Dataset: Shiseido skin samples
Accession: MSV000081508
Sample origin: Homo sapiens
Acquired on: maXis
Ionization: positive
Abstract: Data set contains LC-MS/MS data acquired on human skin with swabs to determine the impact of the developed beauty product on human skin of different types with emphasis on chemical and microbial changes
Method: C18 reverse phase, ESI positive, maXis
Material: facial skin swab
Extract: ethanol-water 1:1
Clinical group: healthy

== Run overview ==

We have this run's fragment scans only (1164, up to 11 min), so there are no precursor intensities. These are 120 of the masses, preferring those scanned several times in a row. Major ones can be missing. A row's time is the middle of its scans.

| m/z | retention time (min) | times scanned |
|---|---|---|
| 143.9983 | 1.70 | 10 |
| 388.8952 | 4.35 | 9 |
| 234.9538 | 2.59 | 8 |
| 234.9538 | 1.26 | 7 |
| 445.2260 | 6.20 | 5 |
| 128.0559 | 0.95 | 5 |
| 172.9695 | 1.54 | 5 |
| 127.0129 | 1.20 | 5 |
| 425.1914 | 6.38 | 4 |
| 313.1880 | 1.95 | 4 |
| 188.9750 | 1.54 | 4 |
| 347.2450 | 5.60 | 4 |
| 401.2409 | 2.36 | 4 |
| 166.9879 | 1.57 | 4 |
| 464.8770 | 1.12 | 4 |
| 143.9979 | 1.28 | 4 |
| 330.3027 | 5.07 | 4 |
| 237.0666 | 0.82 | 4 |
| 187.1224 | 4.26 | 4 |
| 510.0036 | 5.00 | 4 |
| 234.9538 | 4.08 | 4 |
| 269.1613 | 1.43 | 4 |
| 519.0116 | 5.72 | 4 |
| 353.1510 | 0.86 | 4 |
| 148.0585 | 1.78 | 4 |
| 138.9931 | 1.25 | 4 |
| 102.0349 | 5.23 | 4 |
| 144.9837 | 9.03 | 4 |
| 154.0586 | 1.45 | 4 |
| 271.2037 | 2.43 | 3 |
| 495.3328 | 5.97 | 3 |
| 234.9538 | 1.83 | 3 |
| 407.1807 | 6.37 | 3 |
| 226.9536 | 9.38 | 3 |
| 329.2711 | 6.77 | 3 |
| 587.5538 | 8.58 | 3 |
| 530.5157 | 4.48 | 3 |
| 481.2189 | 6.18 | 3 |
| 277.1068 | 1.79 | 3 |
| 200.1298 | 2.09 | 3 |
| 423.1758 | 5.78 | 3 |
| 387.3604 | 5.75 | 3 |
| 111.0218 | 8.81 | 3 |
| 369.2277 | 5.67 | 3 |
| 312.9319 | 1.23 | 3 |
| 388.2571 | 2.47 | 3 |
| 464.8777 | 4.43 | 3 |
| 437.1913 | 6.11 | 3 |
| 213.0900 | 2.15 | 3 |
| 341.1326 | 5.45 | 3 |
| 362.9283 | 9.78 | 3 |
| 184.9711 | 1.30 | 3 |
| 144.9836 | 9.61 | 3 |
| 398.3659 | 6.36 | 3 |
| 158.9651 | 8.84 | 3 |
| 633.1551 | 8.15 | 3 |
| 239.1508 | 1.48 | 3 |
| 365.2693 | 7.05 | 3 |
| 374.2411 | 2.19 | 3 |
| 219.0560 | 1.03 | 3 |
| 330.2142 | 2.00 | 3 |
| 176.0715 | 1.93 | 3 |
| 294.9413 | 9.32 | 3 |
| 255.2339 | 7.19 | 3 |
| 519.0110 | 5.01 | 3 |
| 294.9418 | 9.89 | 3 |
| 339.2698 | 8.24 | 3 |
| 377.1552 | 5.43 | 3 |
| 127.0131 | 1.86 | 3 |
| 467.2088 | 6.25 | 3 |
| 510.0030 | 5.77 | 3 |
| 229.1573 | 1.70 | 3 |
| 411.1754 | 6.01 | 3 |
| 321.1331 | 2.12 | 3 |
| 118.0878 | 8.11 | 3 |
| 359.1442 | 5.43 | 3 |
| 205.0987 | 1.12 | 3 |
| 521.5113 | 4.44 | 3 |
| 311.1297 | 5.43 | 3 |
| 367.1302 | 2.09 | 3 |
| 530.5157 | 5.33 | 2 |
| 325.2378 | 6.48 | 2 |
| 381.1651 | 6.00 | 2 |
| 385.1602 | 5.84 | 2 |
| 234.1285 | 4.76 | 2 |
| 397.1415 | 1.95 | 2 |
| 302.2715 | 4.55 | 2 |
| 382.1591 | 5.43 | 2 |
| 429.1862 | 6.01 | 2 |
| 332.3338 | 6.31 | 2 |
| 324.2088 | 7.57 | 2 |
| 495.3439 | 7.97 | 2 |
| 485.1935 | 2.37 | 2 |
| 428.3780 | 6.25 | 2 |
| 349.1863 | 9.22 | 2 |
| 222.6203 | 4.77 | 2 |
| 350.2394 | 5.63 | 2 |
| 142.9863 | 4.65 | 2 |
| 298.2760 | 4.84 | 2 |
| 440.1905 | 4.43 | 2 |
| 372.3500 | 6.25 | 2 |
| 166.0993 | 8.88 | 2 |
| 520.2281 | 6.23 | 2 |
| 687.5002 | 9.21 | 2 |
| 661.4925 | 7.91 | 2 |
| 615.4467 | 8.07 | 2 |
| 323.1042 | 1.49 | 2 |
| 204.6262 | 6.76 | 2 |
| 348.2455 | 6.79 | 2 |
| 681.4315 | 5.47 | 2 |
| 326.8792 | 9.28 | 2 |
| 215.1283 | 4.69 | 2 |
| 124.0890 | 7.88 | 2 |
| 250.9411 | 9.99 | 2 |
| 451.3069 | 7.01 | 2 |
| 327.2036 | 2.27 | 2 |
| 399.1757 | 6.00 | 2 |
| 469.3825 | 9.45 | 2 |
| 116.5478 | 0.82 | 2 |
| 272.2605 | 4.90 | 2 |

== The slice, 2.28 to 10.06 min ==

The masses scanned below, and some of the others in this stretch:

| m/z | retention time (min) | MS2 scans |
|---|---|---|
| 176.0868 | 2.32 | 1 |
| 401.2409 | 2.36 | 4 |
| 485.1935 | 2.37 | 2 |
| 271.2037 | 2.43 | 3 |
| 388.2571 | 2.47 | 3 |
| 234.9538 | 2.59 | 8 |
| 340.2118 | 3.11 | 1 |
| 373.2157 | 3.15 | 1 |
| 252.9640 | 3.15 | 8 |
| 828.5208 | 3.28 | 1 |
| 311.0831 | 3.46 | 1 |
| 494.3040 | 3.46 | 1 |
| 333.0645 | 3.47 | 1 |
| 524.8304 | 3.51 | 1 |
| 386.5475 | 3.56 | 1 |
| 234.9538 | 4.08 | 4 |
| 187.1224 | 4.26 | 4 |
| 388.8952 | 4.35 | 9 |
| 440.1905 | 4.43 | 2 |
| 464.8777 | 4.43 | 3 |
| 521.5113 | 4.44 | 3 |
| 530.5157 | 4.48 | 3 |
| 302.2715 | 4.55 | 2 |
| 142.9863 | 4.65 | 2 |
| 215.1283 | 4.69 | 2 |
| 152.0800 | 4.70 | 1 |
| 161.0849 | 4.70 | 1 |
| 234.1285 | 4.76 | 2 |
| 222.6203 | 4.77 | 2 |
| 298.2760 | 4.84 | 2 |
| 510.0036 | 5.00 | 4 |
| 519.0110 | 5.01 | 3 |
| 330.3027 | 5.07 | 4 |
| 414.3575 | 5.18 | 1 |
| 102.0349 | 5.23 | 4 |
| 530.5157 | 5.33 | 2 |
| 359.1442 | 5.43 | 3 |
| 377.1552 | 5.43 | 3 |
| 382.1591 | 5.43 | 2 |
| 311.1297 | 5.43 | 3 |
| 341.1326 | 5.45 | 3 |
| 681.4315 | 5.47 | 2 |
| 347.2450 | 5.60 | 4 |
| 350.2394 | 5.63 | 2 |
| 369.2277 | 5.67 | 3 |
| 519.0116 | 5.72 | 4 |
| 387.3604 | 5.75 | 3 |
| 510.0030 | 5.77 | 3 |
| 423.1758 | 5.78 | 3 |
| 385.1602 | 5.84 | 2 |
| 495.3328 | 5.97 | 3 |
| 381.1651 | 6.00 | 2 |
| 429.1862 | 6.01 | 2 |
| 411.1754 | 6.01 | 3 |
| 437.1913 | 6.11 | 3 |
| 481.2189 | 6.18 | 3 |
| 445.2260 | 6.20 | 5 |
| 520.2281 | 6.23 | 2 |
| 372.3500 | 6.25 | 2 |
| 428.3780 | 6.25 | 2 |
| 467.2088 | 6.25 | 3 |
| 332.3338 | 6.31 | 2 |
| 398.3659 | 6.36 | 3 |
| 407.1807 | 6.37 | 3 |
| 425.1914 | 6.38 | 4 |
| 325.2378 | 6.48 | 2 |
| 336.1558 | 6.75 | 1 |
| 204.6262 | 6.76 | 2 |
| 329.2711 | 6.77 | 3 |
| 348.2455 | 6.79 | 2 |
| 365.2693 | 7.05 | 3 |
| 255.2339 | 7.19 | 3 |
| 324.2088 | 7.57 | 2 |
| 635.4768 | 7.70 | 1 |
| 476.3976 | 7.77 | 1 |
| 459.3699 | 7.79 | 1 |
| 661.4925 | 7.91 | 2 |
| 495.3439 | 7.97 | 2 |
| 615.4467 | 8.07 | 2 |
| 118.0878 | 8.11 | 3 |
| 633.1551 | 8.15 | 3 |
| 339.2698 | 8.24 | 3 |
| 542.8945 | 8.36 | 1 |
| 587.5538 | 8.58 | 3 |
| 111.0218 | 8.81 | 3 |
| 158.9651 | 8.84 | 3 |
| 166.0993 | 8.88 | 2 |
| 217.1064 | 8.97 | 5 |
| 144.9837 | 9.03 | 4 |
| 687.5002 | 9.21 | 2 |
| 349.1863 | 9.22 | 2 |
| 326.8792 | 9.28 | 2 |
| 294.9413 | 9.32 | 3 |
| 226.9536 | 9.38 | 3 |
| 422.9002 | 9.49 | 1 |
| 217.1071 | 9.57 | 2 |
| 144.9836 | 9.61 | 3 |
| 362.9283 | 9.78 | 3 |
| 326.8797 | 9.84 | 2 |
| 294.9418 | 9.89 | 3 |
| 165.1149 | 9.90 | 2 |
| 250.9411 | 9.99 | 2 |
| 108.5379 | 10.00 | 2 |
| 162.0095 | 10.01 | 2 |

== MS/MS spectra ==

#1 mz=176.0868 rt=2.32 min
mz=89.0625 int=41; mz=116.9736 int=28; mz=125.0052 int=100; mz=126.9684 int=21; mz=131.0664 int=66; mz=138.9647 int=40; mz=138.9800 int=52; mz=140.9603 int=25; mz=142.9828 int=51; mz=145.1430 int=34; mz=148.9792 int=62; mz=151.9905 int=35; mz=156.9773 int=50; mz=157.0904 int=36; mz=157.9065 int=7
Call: Neutral losses: CH3NO to 131.0664. No confident formula. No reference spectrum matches.

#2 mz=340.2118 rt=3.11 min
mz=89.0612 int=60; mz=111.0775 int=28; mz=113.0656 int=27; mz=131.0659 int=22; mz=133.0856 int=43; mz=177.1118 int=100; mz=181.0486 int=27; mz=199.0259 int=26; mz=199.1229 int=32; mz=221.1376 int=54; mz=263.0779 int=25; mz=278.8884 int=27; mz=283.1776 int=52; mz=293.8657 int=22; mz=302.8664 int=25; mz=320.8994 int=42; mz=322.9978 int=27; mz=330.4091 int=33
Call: Fragments with one fitting formula: 89.0612 C4H9O2+. Ranked ion formulas (unconfirmed): C18H30NO5+, score 0.14. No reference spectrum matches.

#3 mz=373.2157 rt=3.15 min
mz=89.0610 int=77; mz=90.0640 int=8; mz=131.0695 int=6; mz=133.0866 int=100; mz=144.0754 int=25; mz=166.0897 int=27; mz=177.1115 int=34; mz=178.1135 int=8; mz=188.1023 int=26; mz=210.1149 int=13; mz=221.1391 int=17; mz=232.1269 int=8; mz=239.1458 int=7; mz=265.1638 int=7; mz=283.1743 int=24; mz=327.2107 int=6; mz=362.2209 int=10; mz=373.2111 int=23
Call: Reads as magnesium adduct ion (MgC11H33N4O8+).

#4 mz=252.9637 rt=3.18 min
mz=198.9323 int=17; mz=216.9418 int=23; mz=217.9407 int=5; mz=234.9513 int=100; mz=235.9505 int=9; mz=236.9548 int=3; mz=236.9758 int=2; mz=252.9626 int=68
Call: Reads as inorganic or metal-containing ion.

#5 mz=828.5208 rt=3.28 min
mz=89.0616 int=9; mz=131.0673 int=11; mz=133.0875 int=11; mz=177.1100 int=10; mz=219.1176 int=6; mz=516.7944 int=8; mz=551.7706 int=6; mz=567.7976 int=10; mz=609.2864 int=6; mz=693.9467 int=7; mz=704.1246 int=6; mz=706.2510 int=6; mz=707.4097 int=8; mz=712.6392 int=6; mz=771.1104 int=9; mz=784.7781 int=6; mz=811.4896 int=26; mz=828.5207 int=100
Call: Ion formula probably C36H78NO19+. This scan alone may not settle the call.

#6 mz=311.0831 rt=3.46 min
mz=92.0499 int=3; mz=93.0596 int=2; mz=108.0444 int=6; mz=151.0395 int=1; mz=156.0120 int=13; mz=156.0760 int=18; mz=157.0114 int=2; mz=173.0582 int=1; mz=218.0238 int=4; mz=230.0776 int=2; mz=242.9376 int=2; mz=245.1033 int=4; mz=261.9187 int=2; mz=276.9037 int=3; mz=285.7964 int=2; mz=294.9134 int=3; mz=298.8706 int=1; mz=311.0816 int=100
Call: Level 3: C12H14N4O4S | [M+H]+ | Sulfadimethoxine or isomer | n1c(OC)cc(NS(=O)(=O)c2ccc(N)cc2)nc1OC. Compound class: Benzenoids / Benzene and substituted derivatives.
Annotated peaks: 92.0499 C6H6N+; 108.0444 C6H6NO+; 156.0120 C6H6NO2S+; 156.0760 C6H10N3O2+; 218.0238 C6H8N3O4S+ (C6H7N lost); 245.1033 C12H13N4O2+ (H2O2S lost); 311.0816 C12H15N4O4S+ precursor

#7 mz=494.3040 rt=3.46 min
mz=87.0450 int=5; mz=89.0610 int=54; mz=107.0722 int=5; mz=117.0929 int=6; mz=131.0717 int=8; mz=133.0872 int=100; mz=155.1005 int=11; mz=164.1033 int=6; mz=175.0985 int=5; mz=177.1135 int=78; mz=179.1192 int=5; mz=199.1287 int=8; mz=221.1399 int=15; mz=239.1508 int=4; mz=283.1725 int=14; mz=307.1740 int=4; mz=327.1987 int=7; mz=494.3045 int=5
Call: Fragments with one fitting formula: 117.0929 C6H13O2+, 89.0610 C4H9O2+. No confident formula. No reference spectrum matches.

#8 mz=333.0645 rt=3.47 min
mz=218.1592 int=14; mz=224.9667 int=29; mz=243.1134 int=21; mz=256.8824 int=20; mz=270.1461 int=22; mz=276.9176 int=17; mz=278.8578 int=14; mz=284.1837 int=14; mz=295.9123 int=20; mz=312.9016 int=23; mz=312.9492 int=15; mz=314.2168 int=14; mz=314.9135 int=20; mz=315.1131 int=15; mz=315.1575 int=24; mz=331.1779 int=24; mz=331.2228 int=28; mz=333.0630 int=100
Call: Comes out with scan 6, and together they fit one molecule, C12H14N4O4S, as [M+H]+ there and [M+Na]+ here. That would make the ion C12H14N4NaO4S+.

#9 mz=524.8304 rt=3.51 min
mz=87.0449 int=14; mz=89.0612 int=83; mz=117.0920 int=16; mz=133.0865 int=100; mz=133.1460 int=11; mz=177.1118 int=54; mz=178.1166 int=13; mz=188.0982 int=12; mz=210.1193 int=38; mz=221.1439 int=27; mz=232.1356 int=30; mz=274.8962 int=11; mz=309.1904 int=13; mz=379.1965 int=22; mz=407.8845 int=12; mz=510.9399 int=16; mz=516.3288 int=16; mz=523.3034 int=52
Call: Fragments with one fitting formula: 133.1460 C5H17N4+, 89.0612 C4H9O2+, 87.0449 C4H7O2+. No confident formula. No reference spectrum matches.

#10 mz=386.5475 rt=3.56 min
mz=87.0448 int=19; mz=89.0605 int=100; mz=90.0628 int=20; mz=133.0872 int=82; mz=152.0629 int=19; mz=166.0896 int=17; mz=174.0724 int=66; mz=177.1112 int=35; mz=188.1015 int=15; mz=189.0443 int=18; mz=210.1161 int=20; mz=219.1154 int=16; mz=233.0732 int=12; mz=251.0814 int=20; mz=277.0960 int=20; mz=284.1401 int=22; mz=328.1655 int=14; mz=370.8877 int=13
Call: Fragments with one fitting formula: 89.0605 C4H9O2+, 87.0448 C4H7O2+. No confident formula. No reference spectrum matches.

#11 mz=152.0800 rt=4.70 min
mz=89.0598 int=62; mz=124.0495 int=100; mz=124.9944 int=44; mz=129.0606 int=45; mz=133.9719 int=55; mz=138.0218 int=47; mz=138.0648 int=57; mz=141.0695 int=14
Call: Neutral losses: C2H4 to 124.0495. Fragments with one fitting formula: 89.0598 C4H9O2+. No confident formula. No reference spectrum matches.

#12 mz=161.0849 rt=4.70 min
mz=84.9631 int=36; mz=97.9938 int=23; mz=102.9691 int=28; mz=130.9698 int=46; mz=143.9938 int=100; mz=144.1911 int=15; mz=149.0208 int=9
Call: Reads as calcium adduct ion (CaC6H17O2+).

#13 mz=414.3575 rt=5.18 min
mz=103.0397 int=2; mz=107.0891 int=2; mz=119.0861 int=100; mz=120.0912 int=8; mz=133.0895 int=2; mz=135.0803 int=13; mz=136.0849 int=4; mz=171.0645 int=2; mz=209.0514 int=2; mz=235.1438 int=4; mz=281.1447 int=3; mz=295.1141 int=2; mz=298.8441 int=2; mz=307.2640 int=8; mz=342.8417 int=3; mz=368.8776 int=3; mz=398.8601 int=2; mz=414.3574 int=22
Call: Ion formula probably C24H48NO4+. Another ion of the same compound would help confirm this.
Annotated peaks: 119.0861 C9H11+; 135.0803 C9H11O+; 414.3574 C24H48NO4+ precursor

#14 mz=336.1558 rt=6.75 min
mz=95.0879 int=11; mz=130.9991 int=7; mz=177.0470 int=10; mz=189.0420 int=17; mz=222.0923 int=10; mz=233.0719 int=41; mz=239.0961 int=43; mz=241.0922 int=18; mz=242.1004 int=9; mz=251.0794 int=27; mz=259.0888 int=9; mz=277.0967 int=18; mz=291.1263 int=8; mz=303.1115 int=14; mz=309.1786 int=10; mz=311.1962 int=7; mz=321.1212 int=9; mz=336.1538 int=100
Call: Ranked ion formulas (unconfirmed): C16H22N3O5+, score 0.13. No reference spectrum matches.

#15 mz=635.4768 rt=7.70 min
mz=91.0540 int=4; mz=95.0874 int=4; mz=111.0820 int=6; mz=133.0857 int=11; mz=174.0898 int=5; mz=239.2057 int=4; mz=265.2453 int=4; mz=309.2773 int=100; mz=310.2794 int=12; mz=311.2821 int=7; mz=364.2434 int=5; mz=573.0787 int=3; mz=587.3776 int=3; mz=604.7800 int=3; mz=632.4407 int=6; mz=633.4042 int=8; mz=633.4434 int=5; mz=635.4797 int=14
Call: Ion formula probably C34H67O10+. Another ion of the same compound would help confirm this.
Annotated peaks: 111.0820 C7H11O+; 309.2773 C20H37O2+; 635.4797 C34H67O10+ precursor

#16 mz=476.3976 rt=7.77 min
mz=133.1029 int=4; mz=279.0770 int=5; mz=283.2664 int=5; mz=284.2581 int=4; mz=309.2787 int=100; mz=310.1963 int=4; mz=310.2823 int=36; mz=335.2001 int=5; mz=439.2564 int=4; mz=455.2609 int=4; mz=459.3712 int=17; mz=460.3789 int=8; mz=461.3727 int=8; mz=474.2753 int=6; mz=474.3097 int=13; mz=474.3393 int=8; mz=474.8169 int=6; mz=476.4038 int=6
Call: Ion formula C26H54NO6+; adduct and structure open. Some main peaks are unassigned, so the spectrum may be mixed.

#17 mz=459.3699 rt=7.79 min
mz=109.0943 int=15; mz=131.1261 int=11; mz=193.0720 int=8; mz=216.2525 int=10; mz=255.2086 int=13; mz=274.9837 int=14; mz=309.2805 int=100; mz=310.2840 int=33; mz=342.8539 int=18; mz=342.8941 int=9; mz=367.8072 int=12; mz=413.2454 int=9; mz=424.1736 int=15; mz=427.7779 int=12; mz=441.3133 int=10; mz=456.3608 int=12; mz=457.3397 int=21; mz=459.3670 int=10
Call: Ion formula probably C26H51O6+.

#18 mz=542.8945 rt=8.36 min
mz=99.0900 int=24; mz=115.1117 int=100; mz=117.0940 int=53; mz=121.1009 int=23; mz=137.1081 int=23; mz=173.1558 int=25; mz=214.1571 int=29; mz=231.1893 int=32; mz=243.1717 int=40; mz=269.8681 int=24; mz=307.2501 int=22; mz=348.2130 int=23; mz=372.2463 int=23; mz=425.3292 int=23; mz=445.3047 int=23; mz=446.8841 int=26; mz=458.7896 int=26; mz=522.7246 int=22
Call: Fragments with one fitting formula: 173.1558 C10H21O2+, 137.1081 C8H13N2+, 99.0900 C5H11N2+. No confident formula. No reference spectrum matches.

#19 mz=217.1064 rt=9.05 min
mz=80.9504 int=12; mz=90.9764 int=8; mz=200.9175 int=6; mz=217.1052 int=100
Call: Reads as inorganic or metal-containing ion. This scan alone may not settle the call.

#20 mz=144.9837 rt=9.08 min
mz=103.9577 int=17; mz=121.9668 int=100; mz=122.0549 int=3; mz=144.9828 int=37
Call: Ion formula probably C5H2N2NaS+. This scan alone may not settle the call. Some main peaks are unassigned, so the spectrum may be mixed.

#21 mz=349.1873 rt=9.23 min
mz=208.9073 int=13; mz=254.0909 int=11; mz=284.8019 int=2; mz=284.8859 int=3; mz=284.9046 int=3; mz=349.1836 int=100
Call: Ion formula probably C18H23F2N4O+. This scan alone may not settle the call.

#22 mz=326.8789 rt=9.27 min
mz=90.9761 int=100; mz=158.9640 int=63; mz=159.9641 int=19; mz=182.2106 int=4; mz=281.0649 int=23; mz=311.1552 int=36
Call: Reads as inorganic or metal-containing ion. This scan alone may not settle the call.

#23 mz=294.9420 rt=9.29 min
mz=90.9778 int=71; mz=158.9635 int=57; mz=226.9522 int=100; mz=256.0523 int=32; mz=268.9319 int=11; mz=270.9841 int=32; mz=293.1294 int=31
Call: Reads as salt cluster ion.

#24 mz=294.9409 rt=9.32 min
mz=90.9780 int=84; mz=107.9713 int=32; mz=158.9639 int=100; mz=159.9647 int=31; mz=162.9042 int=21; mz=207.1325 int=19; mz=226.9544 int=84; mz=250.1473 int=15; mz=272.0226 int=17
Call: Reads as salt cluster ion.

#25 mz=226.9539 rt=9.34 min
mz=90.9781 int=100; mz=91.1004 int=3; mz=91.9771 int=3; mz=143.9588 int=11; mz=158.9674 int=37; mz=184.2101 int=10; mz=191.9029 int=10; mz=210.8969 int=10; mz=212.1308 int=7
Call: Reads as salt cluster ion. This scan alone may not settle the call.

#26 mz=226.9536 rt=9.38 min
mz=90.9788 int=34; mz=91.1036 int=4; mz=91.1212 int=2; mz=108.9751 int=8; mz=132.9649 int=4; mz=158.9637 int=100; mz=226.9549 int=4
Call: Reads as salt cluster ion. This scan alone may not settle the call.

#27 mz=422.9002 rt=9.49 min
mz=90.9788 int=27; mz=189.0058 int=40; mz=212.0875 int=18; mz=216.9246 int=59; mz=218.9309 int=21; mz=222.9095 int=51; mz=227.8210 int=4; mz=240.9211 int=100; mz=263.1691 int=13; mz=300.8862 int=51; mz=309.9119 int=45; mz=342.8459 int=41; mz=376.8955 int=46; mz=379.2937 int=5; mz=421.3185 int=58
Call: Reads as inorganic or metal-containing ion. This scan alone may not settle the call.

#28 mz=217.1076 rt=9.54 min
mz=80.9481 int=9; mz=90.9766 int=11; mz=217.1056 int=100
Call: Reads as inorganic or metal-containing ion. This scan alone may not settle the call.

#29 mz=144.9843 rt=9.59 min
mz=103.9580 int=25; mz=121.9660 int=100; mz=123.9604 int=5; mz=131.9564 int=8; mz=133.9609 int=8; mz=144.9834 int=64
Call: Ion formula probably C5H2N2NaS+. This scan alone may not settle the call. Some main peaks are unassigned, so the spectrum may be mixed.

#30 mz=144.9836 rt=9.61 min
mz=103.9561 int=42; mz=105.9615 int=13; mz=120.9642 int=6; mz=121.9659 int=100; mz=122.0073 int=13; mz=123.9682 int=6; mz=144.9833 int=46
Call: Reads as inorganic or metal-containing ion.

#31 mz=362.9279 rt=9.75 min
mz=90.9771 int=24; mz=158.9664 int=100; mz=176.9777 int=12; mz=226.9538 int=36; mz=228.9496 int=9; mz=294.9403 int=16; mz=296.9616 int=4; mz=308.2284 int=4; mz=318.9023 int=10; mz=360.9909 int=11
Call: Reads as salt cluster ion.

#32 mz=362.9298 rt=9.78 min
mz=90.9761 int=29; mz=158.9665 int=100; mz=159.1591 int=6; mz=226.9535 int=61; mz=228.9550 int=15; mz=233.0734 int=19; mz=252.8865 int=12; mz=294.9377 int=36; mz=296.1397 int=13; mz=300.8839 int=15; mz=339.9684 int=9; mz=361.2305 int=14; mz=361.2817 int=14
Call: Reads as salt cluster ion. This scan alone may not settle the call.

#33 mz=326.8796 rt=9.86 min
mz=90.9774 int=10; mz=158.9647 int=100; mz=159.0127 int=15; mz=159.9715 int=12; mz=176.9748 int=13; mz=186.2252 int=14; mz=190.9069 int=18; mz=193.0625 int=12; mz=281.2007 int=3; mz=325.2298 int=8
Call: Reads as salt cluster ion (C2H4O4Cl2F3Na3K+). This scan alone may not settle the call.

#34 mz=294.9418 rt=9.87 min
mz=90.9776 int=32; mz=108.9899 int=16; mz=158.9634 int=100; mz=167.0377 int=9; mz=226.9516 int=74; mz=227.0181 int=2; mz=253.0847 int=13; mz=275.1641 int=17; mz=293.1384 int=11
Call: Reads as salt cluster ion.

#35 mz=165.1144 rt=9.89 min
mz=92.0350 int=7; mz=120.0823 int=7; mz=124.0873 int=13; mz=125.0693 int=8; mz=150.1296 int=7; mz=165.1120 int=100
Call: Ion formula C8H13N4+; adduct and structure open. This scan alone may not settle the call.

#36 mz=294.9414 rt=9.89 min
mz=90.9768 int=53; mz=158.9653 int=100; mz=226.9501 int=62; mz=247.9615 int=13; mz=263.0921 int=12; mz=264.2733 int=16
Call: Reads as salt cluster ion.

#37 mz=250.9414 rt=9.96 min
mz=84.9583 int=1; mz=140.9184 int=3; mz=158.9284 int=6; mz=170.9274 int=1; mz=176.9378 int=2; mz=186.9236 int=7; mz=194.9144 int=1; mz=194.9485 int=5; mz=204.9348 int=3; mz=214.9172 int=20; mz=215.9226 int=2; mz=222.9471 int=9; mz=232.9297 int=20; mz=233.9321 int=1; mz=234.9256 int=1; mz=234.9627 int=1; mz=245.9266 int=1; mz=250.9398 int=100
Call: Reads as inorganic or metal-containing ion.

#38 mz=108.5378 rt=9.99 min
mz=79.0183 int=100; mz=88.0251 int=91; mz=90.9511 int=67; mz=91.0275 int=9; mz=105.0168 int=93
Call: Reads as inorganic or metal-containing ion. This scan alone may not settle the call.

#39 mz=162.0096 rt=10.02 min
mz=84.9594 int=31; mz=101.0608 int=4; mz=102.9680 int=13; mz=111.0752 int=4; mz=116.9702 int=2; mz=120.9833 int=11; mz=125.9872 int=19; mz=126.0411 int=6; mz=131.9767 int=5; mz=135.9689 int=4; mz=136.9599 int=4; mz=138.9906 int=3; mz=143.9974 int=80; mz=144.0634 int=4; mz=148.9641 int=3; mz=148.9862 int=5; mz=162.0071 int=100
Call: Reads as inorganic or metal-containing ion.

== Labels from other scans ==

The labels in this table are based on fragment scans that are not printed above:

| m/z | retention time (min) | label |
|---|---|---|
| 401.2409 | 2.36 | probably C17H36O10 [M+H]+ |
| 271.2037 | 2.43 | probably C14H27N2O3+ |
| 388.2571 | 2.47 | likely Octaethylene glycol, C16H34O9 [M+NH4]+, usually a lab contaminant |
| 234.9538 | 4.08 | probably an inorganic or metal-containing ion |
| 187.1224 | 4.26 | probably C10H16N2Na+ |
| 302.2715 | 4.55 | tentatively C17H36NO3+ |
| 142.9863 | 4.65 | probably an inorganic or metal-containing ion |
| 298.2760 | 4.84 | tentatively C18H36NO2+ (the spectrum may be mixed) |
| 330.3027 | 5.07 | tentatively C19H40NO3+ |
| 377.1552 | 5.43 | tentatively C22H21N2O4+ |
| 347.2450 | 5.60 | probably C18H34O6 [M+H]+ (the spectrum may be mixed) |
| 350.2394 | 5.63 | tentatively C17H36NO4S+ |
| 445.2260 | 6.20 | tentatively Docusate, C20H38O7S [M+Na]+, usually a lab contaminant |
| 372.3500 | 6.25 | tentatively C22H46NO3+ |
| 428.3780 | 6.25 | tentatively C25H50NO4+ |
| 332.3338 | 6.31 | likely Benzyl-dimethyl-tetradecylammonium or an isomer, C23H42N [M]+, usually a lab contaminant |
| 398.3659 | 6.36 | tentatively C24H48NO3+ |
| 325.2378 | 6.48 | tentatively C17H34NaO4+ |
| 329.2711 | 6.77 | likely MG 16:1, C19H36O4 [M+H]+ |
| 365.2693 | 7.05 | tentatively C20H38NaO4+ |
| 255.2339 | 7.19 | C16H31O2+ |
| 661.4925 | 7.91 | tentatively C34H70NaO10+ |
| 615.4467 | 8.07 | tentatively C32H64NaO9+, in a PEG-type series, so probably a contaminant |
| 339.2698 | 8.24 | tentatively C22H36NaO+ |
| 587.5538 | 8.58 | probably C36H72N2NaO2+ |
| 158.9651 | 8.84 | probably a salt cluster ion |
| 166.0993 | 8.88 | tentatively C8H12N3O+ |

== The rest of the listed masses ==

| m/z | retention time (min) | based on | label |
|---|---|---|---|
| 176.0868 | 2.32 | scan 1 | unassigned |
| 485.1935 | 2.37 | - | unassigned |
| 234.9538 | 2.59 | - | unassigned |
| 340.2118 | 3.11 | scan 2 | unassigned |
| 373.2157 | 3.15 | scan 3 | probably a magnesium adduct ion, in a PEG-type series, so probably a contaminant |
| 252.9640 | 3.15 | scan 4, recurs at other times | probably an inorganic or metal-containing ion (perhaps background, or a peak's tail) |
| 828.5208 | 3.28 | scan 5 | tentatively C36H78NO19+ |
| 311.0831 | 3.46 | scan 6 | tentatively Sulfadimethoxine or an isomer, C12H14N4O4S [M+H]+, often an added standard |
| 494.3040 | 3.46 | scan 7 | unassigned |
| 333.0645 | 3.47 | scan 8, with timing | probably [M+Na]+ of the molecule that gives 311.0831 (tentatively Sulfadimethoxine or an isomer), often an added standard |
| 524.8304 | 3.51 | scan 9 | unassigned |
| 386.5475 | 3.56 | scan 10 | unassigned |
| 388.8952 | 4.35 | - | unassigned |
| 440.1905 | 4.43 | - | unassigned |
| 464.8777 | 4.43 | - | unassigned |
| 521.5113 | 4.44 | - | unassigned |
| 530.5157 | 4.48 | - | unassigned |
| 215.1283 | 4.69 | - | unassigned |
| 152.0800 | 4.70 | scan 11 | unassigned |
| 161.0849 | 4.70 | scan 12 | probably a calcium adduct ion |
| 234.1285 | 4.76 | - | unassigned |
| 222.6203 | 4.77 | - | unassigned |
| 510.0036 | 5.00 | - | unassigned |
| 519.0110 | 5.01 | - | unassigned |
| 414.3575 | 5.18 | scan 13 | tentatively C24H48NO4+ |
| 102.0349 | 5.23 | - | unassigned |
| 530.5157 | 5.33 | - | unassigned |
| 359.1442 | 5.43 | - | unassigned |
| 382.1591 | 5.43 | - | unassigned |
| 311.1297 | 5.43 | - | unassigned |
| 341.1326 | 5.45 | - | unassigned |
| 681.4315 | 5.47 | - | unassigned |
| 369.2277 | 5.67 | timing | probably [M+Na]+ of the molecule that gives 347.2450 (C18H34O6) |
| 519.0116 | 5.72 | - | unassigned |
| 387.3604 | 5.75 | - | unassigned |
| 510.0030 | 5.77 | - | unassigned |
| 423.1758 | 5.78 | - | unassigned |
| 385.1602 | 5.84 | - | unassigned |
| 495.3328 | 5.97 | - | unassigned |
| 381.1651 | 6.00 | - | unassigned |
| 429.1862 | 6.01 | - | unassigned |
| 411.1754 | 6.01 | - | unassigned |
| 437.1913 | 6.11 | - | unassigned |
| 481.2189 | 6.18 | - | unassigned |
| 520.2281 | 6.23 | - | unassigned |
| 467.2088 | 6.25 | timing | probably [M+2Na-H]+ of the molecule that gives 445.2260 (tentatively Docusate), usually a lab contaminant |
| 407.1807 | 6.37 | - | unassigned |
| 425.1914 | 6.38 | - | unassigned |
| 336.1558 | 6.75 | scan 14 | unassigned |
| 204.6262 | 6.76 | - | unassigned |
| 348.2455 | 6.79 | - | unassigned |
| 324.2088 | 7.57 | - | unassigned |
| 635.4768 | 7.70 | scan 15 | tentatively C34H67O10+ |
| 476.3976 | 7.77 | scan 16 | probably C26H54NO6+ (the spectrum may be mixed) |
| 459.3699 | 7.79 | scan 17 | tentatively C26H51O6+ |
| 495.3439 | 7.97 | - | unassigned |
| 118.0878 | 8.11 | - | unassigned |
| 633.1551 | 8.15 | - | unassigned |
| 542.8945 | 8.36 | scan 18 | unassigned |
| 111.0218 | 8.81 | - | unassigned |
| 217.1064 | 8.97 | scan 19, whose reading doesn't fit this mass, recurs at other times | unassigned (perhaps background, or a peak's tail) |
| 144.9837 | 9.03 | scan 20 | tentatively C5H2N2NaS+ (the spectrum may be mixed) |
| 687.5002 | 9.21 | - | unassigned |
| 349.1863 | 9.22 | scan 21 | tentatively C18H23F2N4O+ |
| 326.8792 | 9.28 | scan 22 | probably an inorganic or metal-containing ion |
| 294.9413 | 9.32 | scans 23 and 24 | probably a salt cluster ion |
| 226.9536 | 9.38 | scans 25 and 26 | probably a salt cluster ion |
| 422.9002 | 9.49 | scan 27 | probably an inorganic or metal-containing ion |
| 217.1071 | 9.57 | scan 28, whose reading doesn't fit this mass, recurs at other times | unassigned (perhaps background, or a peak's tail) |
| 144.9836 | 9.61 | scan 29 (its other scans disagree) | tentatively C5H2N2NaS+ (the spectrum may be mixed) |
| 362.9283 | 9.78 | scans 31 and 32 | probably a salt cluster ion |
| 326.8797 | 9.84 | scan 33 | probably a salt cluster ion |
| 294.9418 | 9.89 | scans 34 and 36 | probably a salt cluster ion |
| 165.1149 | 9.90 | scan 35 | probably C8H13N4+ |
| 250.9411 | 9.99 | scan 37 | probably an inorganic or metal-containing ion |
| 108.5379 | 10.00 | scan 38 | probably an inorganic or metal-containing ion |
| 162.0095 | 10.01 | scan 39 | probably an inorganic or metal-containing ion |

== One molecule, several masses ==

- At 3.46 min, 2 masses probably come from one molecule, tentatively Sulfadimethoxine or an isomer (C12H14N4O4S), often an added standard: 311.0831 [M+H]+ and 333.0645 [M+Na]+.
- At 5.60 min, 2 masses probably come from one molecule, C18H34O6: 347.2450 [M+H]+ and 369.2277 [M+Na]+.
- At 6.20 min, 2 masses probably come from one molecule, tentatively Docusate (C20H38O7S), usually a lab contaminant: 445.2260 [M+Na]+ and 467.2088 [M+2Na-H]+.